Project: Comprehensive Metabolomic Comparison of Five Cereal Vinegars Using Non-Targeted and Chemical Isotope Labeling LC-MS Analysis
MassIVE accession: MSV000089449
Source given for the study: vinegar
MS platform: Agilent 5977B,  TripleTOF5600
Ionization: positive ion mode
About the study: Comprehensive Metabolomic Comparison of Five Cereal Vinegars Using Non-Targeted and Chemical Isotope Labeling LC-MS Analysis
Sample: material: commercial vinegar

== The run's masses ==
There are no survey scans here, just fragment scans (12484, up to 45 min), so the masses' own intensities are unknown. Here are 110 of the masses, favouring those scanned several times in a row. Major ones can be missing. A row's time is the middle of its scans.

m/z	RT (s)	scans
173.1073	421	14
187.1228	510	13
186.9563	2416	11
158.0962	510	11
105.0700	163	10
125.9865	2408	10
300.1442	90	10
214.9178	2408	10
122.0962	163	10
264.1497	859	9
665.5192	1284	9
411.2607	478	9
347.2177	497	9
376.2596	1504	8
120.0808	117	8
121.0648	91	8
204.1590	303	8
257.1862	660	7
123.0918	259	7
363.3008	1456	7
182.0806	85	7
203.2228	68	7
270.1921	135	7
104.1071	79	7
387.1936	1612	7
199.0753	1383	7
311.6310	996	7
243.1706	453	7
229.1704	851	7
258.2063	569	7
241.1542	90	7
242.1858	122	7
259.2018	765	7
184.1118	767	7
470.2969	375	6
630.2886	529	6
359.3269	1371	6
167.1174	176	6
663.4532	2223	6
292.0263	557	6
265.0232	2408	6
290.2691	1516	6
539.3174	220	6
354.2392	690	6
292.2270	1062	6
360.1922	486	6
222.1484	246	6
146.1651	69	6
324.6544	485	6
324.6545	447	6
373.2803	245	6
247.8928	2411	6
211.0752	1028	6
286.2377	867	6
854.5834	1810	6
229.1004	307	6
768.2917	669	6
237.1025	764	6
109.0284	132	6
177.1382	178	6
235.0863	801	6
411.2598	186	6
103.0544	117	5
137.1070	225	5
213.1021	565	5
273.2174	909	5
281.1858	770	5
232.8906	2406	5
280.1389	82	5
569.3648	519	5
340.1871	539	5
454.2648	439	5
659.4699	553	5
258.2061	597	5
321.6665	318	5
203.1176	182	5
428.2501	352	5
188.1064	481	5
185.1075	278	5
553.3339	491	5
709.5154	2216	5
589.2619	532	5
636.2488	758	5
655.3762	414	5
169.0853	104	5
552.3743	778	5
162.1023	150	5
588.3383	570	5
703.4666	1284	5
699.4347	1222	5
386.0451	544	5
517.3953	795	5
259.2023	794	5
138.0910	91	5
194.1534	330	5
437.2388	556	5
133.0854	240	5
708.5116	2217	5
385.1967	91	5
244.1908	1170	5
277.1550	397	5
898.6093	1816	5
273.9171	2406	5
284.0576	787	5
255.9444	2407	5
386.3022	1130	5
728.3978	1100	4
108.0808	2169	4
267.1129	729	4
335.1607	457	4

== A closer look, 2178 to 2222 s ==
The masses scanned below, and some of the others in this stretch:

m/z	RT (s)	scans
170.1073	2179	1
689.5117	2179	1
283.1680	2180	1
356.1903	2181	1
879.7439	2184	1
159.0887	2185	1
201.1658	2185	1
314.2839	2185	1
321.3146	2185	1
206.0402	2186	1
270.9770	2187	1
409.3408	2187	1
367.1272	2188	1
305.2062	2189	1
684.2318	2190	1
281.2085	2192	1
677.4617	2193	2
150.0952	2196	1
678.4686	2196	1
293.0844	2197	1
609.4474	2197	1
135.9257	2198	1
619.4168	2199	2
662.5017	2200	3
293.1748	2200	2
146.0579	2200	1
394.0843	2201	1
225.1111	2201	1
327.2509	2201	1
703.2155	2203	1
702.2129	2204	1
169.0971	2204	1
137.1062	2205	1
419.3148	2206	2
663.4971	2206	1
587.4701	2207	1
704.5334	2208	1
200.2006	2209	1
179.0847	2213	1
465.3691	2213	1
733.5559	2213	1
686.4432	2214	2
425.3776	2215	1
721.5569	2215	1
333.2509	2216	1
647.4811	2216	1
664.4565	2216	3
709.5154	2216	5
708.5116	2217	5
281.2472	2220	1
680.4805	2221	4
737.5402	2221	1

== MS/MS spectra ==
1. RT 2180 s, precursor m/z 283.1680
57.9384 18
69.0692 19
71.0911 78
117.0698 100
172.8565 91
Fragments with one fitting formula: 117.0698 C9H9+, 69.0692 C5H9+. No confident formula. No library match.

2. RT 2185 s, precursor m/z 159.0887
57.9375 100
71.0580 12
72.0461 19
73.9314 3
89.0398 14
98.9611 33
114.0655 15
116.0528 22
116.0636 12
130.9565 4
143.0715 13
Fragments with one fitting formula: 114.0655 C4H8N3O+. No confident formula. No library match.

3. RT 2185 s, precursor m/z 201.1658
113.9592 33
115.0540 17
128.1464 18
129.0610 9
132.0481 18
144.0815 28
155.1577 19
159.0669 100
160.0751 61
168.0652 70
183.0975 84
No confident formula. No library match.

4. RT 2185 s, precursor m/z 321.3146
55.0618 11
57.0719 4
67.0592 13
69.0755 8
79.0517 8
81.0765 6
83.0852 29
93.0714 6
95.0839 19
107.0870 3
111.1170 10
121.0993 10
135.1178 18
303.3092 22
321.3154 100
Best ion formula, uncertain: C22H41O+.

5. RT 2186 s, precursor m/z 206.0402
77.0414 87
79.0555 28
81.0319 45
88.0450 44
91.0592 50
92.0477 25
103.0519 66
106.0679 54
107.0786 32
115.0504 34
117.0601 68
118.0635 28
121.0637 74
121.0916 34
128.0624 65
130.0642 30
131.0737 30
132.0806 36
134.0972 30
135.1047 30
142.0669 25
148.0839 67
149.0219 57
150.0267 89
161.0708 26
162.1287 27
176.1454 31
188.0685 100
Fragments with one fitting formula: 79.0555 C6H7+. No confident formula. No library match.

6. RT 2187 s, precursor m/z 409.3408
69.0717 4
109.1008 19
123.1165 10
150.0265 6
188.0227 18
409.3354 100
Fragments with one fitting formula: 123.1165 C9H15+, 109.1008 C8H13+. No confident formula. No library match.

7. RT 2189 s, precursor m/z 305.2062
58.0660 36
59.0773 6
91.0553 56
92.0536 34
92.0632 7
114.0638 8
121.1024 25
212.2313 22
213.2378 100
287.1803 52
Fragments with one fitting formula: 121.1024 C9H13+, 91.0553 C7H7+, 58.0660 C3H8N+. Commonly read as 91.0553 (benzyl or tropylium), though other structures fit. No confident formula. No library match.

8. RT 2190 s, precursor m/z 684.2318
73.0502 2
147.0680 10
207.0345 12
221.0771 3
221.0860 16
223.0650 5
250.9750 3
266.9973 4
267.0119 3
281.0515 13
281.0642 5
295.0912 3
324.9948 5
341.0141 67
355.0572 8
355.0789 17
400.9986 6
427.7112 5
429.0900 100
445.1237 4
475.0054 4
Reads as siloxane background ion.

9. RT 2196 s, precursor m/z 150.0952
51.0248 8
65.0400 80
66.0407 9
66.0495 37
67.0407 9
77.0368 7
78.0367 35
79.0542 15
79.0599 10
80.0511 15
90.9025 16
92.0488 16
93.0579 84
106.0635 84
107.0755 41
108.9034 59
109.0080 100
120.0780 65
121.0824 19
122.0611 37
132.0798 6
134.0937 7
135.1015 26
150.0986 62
No confident formula. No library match.

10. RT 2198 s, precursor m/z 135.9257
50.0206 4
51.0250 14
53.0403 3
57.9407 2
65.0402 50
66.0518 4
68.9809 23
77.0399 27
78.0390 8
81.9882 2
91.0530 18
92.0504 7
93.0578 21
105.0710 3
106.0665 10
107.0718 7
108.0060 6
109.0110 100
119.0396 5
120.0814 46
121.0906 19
No confident formula. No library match.

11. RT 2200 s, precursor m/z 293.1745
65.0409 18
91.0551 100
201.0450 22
Likely formula C17H24O4 ([M+H]+, ion C17H25O4+). Likely class: Benzene and substituted derivatives.
Candidates for C17H24O4 [M+H]+, with the chance of each: 0.08 10-oxo-10-phenylmethoxydecanoic acid, O=C(O)CCCCCCCCC(=O)OCc1ccccc1 | 0.06 6-O-benzyl 1-O-butyl hexanedioate, CCCCOC(=O)CCCCC(=O)OCc1ccccc1 | 0.86 none of these
Assigned peaks: m/z 91.0551 C7H7+

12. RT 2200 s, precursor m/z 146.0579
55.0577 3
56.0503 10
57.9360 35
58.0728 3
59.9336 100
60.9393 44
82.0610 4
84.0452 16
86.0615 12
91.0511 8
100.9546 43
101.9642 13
Fragments with one fitting formula: 84.0452 C4H6NO+, 56.0503 C3H6N+. Commonly read as 84.0452 (glutamate or glutamine fragment), though other structures fit. No confident formula. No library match.

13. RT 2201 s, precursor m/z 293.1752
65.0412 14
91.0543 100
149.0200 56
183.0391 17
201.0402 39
Best ion formula, uncertain: C17H25O4+.

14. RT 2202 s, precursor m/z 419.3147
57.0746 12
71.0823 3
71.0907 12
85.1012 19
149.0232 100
Tentatively Diisononyl phthalate, CC(C)CCCCCCOC(=O)c1ccccc1C(=O)OCCCCCCC(C)C or a related isomer (C26H42O4, [M+H]+). Likely class: Benzene and substituted derivatives. This scan alone may not settle the call.
Assigned peaks: m/z 85.1012 C6H13+ | m/z 149.0232 C8H5O3+

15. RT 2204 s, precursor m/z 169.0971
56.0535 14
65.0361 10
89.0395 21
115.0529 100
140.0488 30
Best ion formula, uncertain: C8H13N2O2+.

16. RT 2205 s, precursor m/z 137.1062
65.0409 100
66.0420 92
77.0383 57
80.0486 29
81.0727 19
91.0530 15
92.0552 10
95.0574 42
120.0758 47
Best ion formula, uncertain: C8H13N2+.

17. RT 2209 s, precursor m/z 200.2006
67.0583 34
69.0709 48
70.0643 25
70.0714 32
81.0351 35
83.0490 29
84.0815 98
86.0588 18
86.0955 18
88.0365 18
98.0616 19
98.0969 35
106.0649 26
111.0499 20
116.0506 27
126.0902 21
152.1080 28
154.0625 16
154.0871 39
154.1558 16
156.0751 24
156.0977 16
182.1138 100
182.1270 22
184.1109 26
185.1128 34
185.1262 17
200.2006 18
Likely formula C12H25NO ([M+H]+, ion C12H26NO+).

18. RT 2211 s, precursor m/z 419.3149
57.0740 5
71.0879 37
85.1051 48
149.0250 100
Best ion formula, uncertain: C26H43O4+. This scan alone may not settle the call. Some main peaks are unassigned, so the spectrum may be mixed.

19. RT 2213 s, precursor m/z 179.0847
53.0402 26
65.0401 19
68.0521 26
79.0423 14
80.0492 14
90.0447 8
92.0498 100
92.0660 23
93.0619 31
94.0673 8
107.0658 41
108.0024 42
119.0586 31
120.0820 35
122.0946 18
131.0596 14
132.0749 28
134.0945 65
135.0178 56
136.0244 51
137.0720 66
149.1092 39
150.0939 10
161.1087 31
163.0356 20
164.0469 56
Fragments with one fitting formula: 120.0820 C8H10N+. Commonly read as 120.0820 (phenylalanine immonium), though other structures fit. No confident formula. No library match.

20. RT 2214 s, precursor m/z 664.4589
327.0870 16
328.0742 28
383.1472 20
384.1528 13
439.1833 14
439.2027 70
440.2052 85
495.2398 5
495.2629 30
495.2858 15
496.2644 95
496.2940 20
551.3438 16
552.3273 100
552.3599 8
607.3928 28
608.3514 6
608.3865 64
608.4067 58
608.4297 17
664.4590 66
Best ion formula, uncertain: C42H64O4P+. The selected precursor is its M+1 isotope peak.

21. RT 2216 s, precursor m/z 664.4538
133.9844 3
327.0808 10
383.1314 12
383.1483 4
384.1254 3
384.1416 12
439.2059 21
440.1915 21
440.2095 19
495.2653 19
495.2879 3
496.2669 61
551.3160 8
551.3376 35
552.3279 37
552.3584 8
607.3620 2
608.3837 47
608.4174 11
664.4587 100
Best ion formula, uncertain: C42H64O4P+. The selected precursor is its M+1 isotope peak.

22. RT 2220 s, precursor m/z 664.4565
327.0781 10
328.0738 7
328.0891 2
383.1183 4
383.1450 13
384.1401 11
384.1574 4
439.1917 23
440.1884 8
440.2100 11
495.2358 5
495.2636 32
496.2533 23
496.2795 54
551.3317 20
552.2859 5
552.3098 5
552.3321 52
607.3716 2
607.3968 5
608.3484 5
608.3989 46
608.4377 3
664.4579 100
The ion is C42H64O4P+. The selected precursor is its M+1 isotope peak.

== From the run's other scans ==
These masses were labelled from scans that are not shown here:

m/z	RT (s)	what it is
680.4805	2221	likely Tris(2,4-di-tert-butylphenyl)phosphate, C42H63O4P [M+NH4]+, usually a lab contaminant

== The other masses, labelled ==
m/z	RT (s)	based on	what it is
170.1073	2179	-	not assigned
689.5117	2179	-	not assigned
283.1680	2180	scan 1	not assigned
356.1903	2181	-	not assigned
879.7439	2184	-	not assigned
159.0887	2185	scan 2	not assigned
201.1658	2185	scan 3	not assigned
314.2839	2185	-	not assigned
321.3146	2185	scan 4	tentatively C22H41O+
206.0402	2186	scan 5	not assigned
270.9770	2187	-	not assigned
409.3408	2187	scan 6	not assigned
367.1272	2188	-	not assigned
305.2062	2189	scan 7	not assigned
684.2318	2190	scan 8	probably a siloxane background ion
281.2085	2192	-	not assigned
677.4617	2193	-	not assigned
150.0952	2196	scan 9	not assigned
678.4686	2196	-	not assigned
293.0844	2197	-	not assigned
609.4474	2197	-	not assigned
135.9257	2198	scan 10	not assigned
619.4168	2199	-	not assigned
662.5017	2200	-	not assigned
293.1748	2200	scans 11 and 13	probably C17H24O4 [M+H]+
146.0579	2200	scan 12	not assigned
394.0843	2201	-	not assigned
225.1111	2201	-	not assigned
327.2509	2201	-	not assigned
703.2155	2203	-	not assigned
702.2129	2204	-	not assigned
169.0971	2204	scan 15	tentatively C8H13N2O2+
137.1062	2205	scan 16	tentatively C8H13N2+
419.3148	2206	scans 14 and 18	tentatively Diisononyl phthalate or an isomer, C26H42O4 [M+H]+, usually a lab contaminant
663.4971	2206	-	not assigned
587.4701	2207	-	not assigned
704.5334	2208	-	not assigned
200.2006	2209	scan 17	probably C12H25NO [M+H]+
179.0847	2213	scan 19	not assigned
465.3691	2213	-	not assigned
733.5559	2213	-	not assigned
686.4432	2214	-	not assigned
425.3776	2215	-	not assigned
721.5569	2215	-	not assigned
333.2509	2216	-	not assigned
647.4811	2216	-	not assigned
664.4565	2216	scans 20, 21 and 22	perhaps an isotope peak of C42H64O4P+
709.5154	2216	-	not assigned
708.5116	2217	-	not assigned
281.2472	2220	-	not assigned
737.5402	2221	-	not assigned